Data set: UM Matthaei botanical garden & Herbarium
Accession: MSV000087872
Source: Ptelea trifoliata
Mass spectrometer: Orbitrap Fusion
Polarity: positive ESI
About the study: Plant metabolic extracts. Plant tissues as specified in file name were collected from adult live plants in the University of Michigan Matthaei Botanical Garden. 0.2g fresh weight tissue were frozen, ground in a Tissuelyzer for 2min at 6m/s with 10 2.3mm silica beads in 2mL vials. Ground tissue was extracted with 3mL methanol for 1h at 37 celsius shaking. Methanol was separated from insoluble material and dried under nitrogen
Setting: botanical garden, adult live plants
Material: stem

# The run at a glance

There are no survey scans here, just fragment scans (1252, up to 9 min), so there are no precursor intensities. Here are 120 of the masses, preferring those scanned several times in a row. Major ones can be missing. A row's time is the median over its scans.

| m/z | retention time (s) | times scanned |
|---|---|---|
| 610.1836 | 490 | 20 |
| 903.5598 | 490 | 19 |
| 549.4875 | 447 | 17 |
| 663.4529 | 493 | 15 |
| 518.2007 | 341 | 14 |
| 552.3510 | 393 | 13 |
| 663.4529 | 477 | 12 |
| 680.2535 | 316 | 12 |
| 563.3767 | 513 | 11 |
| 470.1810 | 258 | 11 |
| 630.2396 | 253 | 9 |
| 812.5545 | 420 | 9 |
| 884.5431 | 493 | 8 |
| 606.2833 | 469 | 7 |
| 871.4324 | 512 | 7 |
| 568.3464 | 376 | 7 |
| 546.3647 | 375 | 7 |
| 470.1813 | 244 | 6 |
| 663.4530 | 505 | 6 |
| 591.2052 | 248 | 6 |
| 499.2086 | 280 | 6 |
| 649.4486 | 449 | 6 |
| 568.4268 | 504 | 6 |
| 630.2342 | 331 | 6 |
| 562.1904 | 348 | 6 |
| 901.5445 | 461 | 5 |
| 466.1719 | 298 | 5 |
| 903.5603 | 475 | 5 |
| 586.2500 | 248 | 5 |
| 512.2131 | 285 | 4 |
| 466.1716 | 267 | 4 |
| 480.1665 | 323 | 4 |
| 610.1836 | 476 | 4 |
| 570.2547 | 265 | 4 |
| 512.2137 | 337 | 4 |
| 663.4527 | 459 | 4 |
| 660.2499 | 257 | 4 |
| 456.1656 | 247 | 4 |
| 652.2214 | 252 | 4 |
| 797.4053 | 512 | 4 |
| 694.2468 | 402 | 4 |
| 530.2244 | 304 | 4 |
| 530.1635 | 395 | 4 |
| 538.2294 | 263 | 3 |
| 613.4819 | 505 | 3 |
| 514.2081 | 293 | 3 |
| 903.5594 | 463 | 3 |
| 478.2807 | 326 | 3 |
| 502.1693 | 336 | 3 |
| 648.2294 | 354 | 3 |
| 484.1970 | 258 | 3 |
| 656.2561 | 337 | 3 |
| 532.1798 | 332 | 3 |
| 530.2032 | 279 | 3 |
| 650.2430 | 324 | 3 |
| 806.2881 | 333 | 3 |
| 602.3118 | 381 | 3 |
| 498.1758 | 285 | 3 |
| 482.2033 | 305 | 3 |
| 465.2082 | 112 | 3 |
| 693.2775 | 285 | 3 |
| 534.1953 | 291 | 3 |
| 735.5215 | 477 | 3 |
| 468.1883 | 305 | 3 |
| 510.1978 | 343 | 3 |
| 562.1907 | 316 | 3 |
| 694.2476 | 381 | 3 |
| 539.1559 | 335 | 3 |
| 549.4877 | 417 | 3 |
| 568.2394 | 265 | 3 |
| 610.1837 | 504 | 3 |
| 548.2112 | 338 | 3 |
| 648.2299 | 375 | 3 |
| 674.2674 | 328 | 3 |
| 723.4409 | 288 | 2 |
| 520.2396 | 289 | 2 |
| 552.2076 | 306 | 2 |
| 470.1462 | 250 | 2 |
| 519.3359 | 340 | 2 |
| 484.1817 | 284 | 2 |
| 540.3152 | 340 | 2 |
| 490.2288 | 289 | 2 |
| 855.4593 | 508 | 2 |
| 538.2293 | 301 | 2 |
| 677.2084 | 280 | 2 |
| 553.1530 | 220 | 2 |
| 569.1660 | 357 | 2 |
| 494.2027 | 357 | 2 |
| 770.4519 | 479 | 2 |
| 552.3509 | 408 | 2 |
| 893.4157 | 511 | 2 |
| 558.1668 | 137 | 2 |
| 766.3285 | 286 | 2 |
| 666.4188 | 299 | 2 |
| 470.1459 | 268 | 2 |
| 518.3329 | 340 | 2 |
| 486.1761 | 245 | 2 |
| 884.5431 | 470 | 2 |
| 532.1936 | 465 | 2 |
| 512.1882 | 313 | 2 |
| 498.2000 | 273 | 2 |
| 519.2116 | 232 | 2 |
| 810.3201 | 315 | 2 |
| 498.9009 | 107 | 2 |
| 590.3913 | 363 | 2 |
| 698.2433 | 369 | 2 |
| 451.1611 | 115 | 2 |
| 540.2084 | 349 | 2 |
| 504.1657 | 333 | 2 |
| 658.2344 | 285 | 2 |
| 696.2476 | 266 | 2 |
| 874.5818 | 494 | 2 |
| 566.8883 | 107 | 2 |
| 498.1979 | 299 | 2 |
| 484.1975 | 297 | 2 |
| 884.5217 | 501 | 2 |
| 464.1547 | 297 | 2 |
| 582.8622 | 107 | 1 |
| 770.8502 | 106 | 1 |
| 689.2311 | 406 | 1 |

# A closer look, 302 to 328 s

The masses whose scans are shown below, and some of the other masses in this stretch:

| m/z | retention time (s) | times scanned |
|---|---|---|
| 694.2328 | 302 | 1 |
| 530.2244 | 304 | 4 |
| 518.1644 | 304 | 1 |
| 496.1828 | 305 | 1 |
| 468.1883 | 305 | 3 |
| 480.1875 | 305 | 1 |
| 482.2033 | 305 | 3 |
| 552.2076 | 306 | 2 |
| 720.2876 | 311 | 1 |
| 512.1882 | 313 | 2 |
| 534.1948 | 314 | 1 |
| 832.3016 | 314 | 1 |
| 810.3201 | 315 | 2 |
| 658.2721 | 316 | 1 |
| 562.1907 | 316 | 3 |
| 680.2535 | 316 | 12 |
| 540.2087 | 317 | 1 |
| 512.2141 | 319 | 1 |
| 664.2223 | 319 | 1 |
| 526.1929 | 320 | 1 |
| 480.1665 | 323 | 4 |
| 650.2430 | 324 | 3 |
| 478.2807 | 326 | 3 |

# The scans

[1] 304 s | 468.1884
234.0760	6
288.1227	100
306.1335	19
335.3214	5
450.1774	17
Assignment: Likely formula C22H29NO10 ([M+H]+, ion C22H30NO10+). Class: Quinolines and derivatives.
Peak assignments:
234.0760 C12H12NO4+
288.1227 C16H18NO4+
306.1335 C16H20NO5+
450.1774 C22H28NO9+

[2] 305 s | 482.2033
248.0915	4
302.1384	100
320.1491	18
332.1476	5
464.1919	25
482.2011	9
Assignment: Likely formula C23H31NO10 ([M+H]+, ion C23H32NO10+). Class: Quinolines and derivatives.
Peak assignments:
302.1384 C17H20NO4+
320.1491 C17H22NO5+
464.1919 C23H30NO9+
482.2011 C23H32NO10+ (precursor)

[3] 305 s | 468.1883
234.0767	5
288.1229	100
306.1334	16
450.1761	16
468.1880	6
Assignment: Likely formula C22H29NO10 ([M+H]+, ion C22H30NO10+). Class: Quinolines and derivatives.
Peak assignments:
234.0767 C12H12NO4+
288.1229 C16H18NO4+
306.1334 C16H20NO5+
450.1761 C22H28NO9+
468.1880 C22H30NO10+ (precursor)

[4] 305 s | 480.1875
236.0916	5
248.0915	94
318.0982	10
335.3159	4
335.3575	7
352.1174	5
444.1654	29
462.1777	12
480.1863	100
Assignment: Losses from the precursor: H2O to 462.1777, 2 H2O to 444.1654. Formula candidates: C23H30NO10+ 0.82. Under C23H30NO10+: fragment formulas: 462.1777 C23H28NO9+, 444.1654 C23H26NO8+, 352.1174 C20H18NO5+, 318.0982 C16H16NO6+, 248.0915 C13H14NO4+, 236.0916 C12H14NO4+. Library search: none.

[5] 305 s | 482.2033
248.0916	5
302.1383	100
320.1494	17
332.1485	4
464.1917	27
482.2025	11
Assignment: Likely formula C23H31NO10 ([M+H]+, ion C23H32NO10+). Class: Quinolines and derivatives.
Peak assignments:
248.0916 C13H14NO4+
302.1383 C17H20NO4+
320.1494 C17H22NO5+
332.1485 C18H22NO5+
464.1917 C23H30NO9+
482.2025 C23H32NO10+ (precursor)

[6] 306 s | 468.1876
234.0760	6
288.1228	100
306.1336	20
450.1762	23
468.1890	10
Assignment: Likely formula C22H29NO10 ([M+H]+, ion C22H30NO10+). Class: Quinolines and derivatives.
Peak assignments:
234.0760 C12H12NO4+
288.1228 C16H18NO4+
306.1336 C16H20NO5+
450.1762 C22H28NO9+
468.1890 C22H30NO10+ (precursor)

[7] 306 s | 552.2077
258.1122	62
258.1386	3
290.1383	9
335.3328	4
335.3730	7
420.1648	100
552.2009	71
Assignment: Losses from the precursor: C5H8O4 to 420.1648. Formula candidates: C30H36NO5P2+ 0.19. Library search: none.

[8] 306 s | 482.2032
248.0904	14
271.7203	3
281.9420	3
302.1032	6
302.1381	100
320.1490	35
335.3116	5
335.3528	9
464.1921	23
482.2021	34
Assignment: Likely formula C23H31NO10 ([M+H]+, ion C23H32NO10+). Class: Quinolines and derivatives.
Peak assignments:
302.1032 C16H16NO5+
302.1381 C17H20NO4+
320.1490 C17H22NO5+
464.1921 C23H30NO9+
482.2021 C23H32NO10+ (precursor)

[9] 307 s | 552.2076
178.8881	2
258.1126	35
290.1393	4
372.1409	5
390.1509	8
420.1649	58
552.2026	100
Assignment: Losses from the precursor: C5H8O4 to 420.1649. Formula candidates: C26H34NO12+ 0.80. Under C26H34NO12+: peaks explained: 420.1649 C21H26NO8+, 290.1393 C16H20NO4+, 258.1126 C15H16NO3+. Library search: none.

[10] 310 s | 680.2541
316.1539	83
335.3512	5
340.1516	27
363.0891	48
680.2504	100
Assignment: Likely formula C30H43NO15 ([M+Na]+, ion C30H43NNaO15+). A better scan would help confirm this.
Chance of each structure for C30H43NO15 [M+Na]+:
CC(CCc1ccc(O)c(O)c1)NCCc1ccc(OC(=O)C(O)C(O)C(OC2OC(CO)C(O)C(O)C2O)C(O)CO)c(O)c1: 0.11
OCC1OC(CO)(OC2OC(COC3OC(C(C#Cc4ccccc4)N4CCCC4)C(O)C(O)C3O)C(O)C(O)C2O)C(O)C1O: 0.10
something else: 0.79
Peak assignments:
316.1539 C18H22NO4+
340.1516 C18H23NNaO4+
363.0891 C12H20NaO11+
680.2504 C30H43NNaO15+ (precursor)

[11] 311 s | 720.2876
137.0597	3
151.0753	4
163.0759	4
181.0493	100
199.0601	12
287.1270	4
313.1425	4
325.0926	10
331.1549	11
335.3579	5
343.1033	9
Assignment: Likely formula C35H42O15 ([M+NH4]+, ion C35H46NO15+). Class: Tannins.
Chance of each structure for C35H42O15 [M+NH4]+:
COc1cc(C2Oc3c(OC)cc(CCCO)cc3C2COC2OC(COC(=O)c3cc(OC)c(O)c(OC)c3)C(O)C(O)C2O)ccc1O (in silico): 0.15
COc1cc(C2Oc3c(OC)cc(CCCO)cc3C2CO)ccc1OC1OC(COC(=O)c2cc(OC)c(O)c(OC)c2)C(O)C(O)C1O (in silico): 0.06
something else: 0.79
Peak assignments:
151.0753 C9H11O2+
181.0493 C9H9O4+
199.0601 C9H11O5+
287.1270 C17H19O4+
313.1425 C19H21O4+
325.0926 C15H17O8+
331.1549 C19H23O5+
343.1033 C15H19O9+

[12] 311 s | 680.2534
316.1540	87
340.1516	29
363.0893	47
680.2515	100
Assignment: Likely formula C30H43NO15 ([M+Na]+, ion C30H43NNaO15+). A better scan would help confirm this.
Chance of each structure for C30H43NO15 [M+Na]+:
CC(CCc1ccc(O)c(O)c1)NCCc1ccc(OC(=O)C(O)C(O)C(OC2OC(CO)C(O)C(O)C2O)C(O)CO)c(O)c1: 0.11
OCC1OC(CO)(OC2OC(COC3OC(C(C#Cc4ccccc4)N4CCCC4)C(O)C(O)C3O)C(O)C(O)C2O)C(O)C1O: 0.10
something else: 0.79
Peak assignments:
316.1540 C18H22NO4+
340.1516 C18H23NNaO4+
363.0893 C12H20NaO11+
680.2515 C30H43NNaO15+ (precursor)

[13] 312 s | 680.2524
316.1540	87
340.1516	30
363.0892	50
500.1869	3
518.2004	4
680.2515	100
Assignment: Likely formula C30H43NO15 ([M+Na]+, ion C30H43NNaO15+). A better scan would help confirm this.
Chance of each structure for C30H43NO15 [M+Na]+:
CC(CCc1ccc(O)c(O)c1)NCCc1ccc(OC(=O)C(O)C(O)C(OC2OC(CO)C(O)C(O)C2O)C(O)CO)c(O)c1: 0.11
OCC1OC(CO)(OC2OC(COC3OC(C(C#Cc4ccccc4)N4CCCC4)C(O)C(O)C3O)C(O)C(O)C2O)C(O)C1O: 0.10
something else: 0.79
Peak assignments:
316.1540 C18H22NO4+
340.1516 C18H23NNaO4+
363.0892 C12H20NaO11+
518.2004 C24H33NNaO10+
680.2515 C30H43NNaO15+ (precursor)

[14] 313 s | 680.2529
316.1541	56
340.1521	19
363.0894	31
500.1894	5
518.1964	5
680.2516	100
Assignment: Likely formula C30H43NO15 ([M+Na]+, ion C30H43NNaO15+). A better scan would help confirm this.
Chance of each structure for C30H43NO15 [M+Na]+:
CC(CCc1ccc(O)c(O)c1)NCCc1ccc(OC(=O)C(O)C(O)C(OC2OC(CO)C(O)C(O)C2O)C(O)CO)c(O)c1: 0.11
OCC1OC(CO)(OC2OC(COC3OC(C(C#Cc4ccccc4)N4CCCC4)C(O)C(O)C3O)C(O)C(O)C2O)C(O)C1O: 0.10
something else: 0.79
Peak assignments:
316.1541 C18H22NO4+
340.1521 C18H23NNaO4+
363.0894 C12H20NaO11+
500.1894 C24H31NNaO9+
680.2516 C30H43NNaO15+ (precursor)

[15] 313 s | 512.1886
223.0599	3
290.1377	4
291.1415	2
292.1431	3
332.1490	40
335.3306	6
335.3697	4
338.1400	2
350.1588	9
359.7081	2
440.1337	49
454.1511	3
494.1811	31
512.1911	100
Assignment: C25H31NNaO9+ fits the precursor's mass; [M+Na]+ of C25H31NO9. Structure not assigned.
Peak assignments:
223.0599 C11H11O5+
291.1415 C11H24NaO7+
332.1490 C18H22NO5+
338.1400 C20H20NO4+
494.1811 C25H29NNaO8+
512.1911 C25H31NNaO9+ (precursor)

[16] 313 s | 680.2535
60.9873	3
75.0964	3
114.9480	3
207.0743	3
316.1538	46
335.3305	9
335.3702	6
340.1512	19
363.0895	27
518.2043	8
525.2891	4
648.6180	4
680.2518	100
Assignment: Likely formula C30H43NO15 ([M+Na]+, ion C30H43NNaO15+). A better scan would help confirm this.
Chance of each structure for C30H43NO15 [M+Na]+:
CC(CCc1ccc(O)c(O)c1)NCCc1ccc(OC(=O)C(O)C(O)C(OC2OC(CO)C(O)C(O)C2O)C(O)CO)c(O)c1: 0.11
OCC1OC(CO)(OC2OC(COC3OC(C(C#Cc4ccccc4)N4CCCC4)C(O)C(O)C3O)C(O)C(O)C2O)C(O)C1O: 0.10
something else: 0.79
Peak assignments:
340.1512 C18H23NNaO4+
363.0895 C12H20NaO11+
680.2518 C30H43NNaO15+ (precursor)

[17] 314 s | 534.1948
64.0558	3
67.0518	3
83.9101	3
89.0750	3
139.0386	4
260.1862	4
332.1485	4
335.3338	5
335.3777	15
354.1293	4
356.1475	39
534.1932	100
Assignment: Likely formula C24H33NO11 ([M+Na]+, ion C24H33NNaO11+). Another ion of the same compound would help confirm this.
Peak assignments:
139.0386 C7H7O3+
260.1862 C13H26NO4+
354.1293 C15H23NaO8+•
356.1475 C18H23NNaO5+
534.1932 C24H33NNaO11+ (precursor)

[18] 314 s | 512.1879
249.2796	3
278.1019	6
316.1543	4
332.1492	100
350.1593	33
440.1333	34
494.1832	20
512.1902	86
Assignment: Formula candidates: C20H35NO12P+ 0.22. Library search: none.

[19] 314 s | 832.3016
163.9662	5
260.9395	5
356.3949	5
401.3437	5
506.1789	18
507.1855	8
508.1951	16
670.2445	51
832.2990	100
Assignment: Ion formula probably C38H51NNaO18+. Another ion of the same compound would help confirm this.
Peak assignments:
401.3437 C27H45O2+
508.1951 C26H31NNaO8+
832.2990 C38H51NNaO18+ (precursor)

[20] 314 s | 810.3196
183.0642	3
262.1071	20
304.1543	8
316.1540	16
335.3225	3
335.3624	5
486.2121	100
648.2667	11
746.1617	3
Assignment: Likely formula C38H51NO18 ([M+H]+, ion C38H52NO18+). A better scan would help confirm this.
Peak assignments:
262.1071 C14H16NO4+
304.1543 C17H22NO4+
316.1540 C18H22NO4+
486.2121 C26H32NO8+
648.2667 C32H42NO13+

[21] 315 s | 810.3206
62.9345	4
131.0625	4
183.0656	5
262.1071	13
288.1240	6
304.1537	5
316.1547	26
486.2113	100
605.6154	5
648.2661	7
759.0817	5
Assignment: Ion formula probably C38H52NO18+. A better scan would help confirm this.
Peak assignments:
183.0656 C9H11O4+
262.1071 C14H16NO4+
288.1240 C16H18NO4+
304.1537 C17H22NO4+
316.1547 C18H22NO4+
486.2113 C26H32NO8+
648.2661 C32H42NO13+

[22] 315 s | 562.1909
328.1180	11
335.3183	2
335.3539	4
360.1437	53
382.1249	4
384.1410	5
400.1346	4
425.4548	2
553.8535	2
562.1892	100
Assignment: Ion formula probably C27H32NO12+. Another ion of the same compound would help confirm this.
Peak assignments:
328.1180 C18H18NO5+
360.1437 C19H22NO6+
562.1892 C27H32NO12+ (precursor)

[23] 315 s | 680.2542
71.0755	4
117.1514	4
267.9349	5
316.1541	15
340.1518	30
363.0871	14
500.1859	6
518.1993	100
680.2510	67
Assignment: Likely formula C30H43NO15 ([M+Na]+, ion C30H43NNaO15+).
Chance of each structure for C30H43NO15 [M+Na]+:
CC(CCc1ccc(O)c(O)c1)NCCc1ccc(OC(=O)C(O)C(O)C(OC2OC(CO)C(O)C(O)C2O)C(O)CO)c(O)c1: 0.13
OCC1OC(CO)(OC2OC(COC3OC(C(C#Cc4ccccc4)N4CCCC4)C(O)C(O)C3O)C(O)C(O)C2O)C(O)C1O: 0.13
something else: 0.74
Peak assignments:
316.1541 C18H22NO4+
340.1518 C18H23NNaO4+
363.0871 C21H15O6+
518.1993 C24H33NNaO10+
680.2510 C30H43NNaO15+ (precursor)

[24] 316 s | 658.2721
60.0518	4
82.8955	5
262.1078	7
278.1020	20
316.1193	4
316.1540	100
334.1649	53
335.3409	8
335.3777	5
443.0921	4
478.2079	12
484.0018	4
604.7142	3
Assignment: Elutes with scan 10, and the two masses fit one molecule, C30H43NO15, as [M+Na]+ there and [M+H]+ here. That would make the ion C30H44NO15+.
Peak assignments:
262.1078 C14H16NO4+
278.1020 C14H16NO5+
316.1540 C18H22NO4+
334.1649 C18H24NO5+
478.2079 C24H32NO9+

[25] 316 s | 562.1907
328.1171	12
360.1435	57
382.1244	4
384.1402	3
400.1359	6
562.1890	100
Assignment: Formula candidates: C25H33NNaO12+ 0.26. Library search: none.

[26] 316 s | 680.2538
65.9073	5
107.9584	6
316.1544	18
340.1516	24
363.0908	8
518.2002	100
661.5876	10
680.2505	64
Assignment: Likely formula C30H43NO15 ([M+Na]+, ion C30H43NNaO15+). A better scan would help confirm this.
Chance of each structure for C30H43NO15 [M+Na]+:
CC(CCc1ccc(O)c(O)c1)NCCc1ccc(OC(=O)C(O)C(O)C(OC2OC(CO)C(O)C(O)C2O)C(O)CO)c(O)c1: 0.11
OCC1OC(CO)(OC2OC(COC3OC(C(C#Cc4ccccc4)N4CCCC4)C(O)C(O)C3O)C(O)C(O)C2O)C(O)C1O: 0.10
something else: 0.79
Peak assignments:
316.1544 C18H22NO4+
340.1516 C18H23NNaO4+
518.2002 C24H33NNaO10+
680.2505 C30H43NNaO15+ (precursor)

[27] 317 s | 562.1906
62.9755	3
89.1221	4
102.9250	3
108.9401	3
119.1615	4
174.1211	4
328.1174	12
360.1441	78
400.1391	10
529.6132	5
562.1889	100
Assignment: Losses from the precursor: C6H10O5 to 400.1391. Formula candidates: C27H32NO12+ 0.17. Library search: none.

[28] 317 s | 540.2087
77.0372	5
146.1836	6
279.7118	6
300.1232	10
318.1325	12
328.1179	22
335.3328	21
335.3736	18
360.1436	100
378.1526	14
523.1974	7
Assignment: Likely formula C25H33NO12 ([M+H]+, ion C25H34NO12+).
Peak assignments:
300.1232 C17H18NO4+
318.1325 C17H20NO5+
328.1179 C18H18NO5+
360.1436 C19H22NO6+
378.1526 C16H26O10+•

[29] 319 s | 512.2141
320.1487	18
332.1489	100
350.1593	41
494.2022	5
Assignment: Likely formula C24H33NO11 ([M+H]+, ion C24H34NO11+).
Peak assignments:
320.1487 C17H22NO5+
332.1489 C18H22NO5+
350.1593 C18H24NO6+
494.2022 C24H32NO10+

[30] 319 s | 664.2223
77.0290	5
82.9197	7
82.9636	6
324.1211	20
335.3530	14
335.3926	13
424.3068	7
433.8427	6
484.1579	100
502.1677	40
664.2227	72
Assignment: Ion formula probably C29H39NNaO15+. Another ion of the same compound would help confirm this.
Peak assignments:
324.1211 C17H19NNaO4+
484.1579 C23H27NNaO9+
502.1677 C23H29NNaO10+
664.2227 C29H39NNaO15+ (precursor)

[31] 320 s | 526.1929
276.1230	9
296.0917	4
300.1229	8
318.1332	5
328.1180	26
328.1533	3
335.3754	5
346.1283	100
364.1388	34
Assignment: Likely formula C24H31NO12 ([M+H]+, ion C24H32NO12+).
Peak assignments:
276.1230 C15H18NO4+
300.1229 C17H18NO4+
318.1332 C17H20NO5+
328.1180 C18H18NO5+
346.1283 C18H20NO6+
364.1388 C18H22NO7+

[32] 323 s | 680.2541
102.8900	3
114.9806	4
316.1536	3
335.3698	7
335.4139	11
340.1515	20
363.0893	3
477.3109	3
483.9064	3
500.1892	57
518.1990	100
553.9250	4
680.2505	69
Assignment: Likely formula C30H43NO15 ([M+Na]+, ion C30H43NNaO15+).
Chance of each structure for C30H43NO15 [M+Na]+:
CC(CCc1ccc(O)c(O)c1)NCCc1ccc(OC(=O)C(O)C(O)C(OC2OC(CO)C(O)C(O)C2O)C(O)CO)c(O)c1: 0.13
OCC1OC(CO)(OC2OC(COC3OC(C(C#Cc4ccccc4)N4CCCC4)C(O)C(O)C3O)C(O)C(O)C2O)C(O)C1O: 0.13
something else: 0.74
Peak assignments:
340.1515 C18H23NNaO4+
500.1892 C24H31NNaO9+
518.1990 C24H33NNaO10+
680.2505 C30H43NNaO15+ (precursor)

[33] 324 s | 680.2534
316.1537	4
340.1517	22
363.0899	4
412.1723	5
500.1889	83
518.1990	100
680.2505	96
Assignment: Likely formula C30H43NO15 ([M+Na]+, ion C30H43NNaO15+).
Chance of each structure for C30H43NO15 [M+Na]+:
CC(CCc1ccc(O)c(O)c1)NCCc1ccc(OC(=O)C(O)C(O)C(OC2OC(CO)C(O)C(O)C2O)C(O)CO)c(O)c1: 0.13
OCC1OC(CO)(OC2OC(COC3OC(C(C#Cc4ccccc4)N4CCCC4)C(O)C(O)C3O)C(O)C(O)C2O)C(O)C1O: 0.13
something else: 0.74
Peak assignments:
340.1517 C18H23NNaO4+
412.1723 C21H27NNaO6+
500.1889 C24H31NNaO9+
518.1990 C24H33NNaO10+
680.2505 C30H43NNaO15+ (precursor)

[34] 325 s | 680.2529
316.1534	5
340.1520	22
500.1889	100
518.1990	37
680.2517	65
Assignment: Likely formula C30H43NO15 ([M+Na]+, ion C30H43NNaO15+).
Chance of each structure for C30H43NO15 [M+Na]+:
CC(CCc1ccc(O)c(O)c1)NCCc1ccc(OC(=O)C(O)C(O)C(OC2OC(CO)C(O)C(O)C2O)C(O)CO)c(O)c1: 0.13
OCC1OC(CO)(OC2OC(COC3OC(C(C#Cc4ccccc4)N4CCCC4)C(O)C(O)C3O)C(O)C(O)C2O)C(O)C1O: 0.13
something else: 0.74
Peak assignments:
340.1520 C18H23NNaO4+
500.1889 C24H31NNaO9+
518.1990 C24H33NNaO10+
680.2517 C30H43NNaO15+ (precursor)

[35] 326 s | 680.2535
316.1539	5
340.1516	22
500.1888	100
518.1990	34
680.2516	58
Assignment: Likely formula C30H43NO15 ([M+Na]+, ion C30H43NNaO15+).
Chance of each structure for C30H43NO15 [M+Na]+:
CC(CCc1ccc(O)c(O)c1)NCCc1ccc(OC(=O)C(O)C(O)C(OC2OC(CO)C(O)C(O)C2O)C(O)CO)c(O)c1: 0.13
OCC1OC(CO)(OC2OC(COC3OC(C(C#Cc4ccccc4)N4CCCC4)C(O)C(O)C3O)C(O)C(O)C2O)C(O)C1O: 0.13
something else: 0.74
Peak assignments:
340.1516 C18H23NNaO4+
500.1888 C24H31NNaO9+
518.1990 C24H33NNaO10+
680.2516 C30H43NNaO15+ (precursor)

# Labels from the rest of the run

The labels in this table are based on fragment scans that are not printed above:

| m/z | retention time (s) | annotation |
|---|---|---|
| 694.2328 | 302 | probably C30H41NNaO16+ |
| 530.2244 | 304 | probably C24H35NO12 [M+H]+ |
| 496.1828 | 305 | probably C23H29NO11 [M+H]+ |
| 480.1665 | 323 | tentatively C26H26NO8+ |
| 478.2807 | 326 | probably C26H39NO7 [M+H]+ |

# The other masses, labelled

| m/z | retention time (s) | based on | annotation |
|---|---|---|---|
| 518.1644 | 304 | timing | probably [M+Na]+ of the molecule that gives 496.1828 (C23H29NO11) |
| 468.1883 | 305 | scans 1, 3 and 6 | probably C22H29NO10 [M+H]+ |
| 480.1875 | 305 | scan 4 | unassigned |
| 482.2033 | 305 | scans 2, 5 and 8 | probably C23H31NO10 [M+H]+ |
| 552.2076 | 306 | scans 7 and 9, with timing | probably [M+Na]+ of the molecule that gives 530.2244 (C24H35NO12) |
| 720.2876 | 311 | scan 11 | probably C35H42O15 [M+NH4]+ |
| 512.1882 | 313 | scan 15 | probably C25H31NO9 [M+Na]+ |
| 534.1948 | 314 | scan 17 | probably C24H33NO11 [M+Na]+ |
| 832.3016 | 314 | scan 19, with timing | probably [M+Na]+ of the molecule that gives 810.3201 (C38H51NO18) |
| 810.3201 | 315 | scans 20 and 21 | probably C38H51NO18 [M+H]+ |
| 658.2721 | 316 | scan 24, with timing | probably [M+H]+ of the molecule that gives 680.2535 (C30H43NO15) |
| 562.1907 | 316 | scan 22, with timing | tentatively C27H32NO12+, though it may just be [M+Na]+ of the molecule that gives 540.2087 (C25H33NO12) |
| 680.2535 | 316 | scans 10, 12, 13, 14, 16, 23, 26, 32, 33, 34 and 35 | probably C30H43NO15 [M+Na]+ |
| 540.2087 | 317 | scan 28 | probably C25H33NO12 [M+H]+ |
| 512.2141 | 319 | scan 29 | probably C24H33NO11 [M+H]+ |
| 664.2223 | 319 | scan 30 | tentatively C29H39NNaO15+ |
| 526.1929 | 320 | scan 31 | probably C24H31NO12 [M+H]+ |
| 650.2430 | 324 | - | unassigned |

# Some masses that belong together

- At 304 s, 2 masses probably come from one molecule, C24H35NO12: 530.2244 [M+H]+ and 552.2076 [M+Na]+.
- At 305 s, 2 masses probably come from one molecule, C23H29NO11: 496.1828 [M+H]+ and 518.1644 [M+Na]+.
- At 315 s, 2 masses probably come from one molecule, C38H51NO18: 810.3201 [M+H]+ and 832.3016 [M+Na]+.
- At 316 s, 2 masses probably come from one molecule, C30H43NO15: 680.2535 [M+Na]+ and 658.2721 [M+H]+.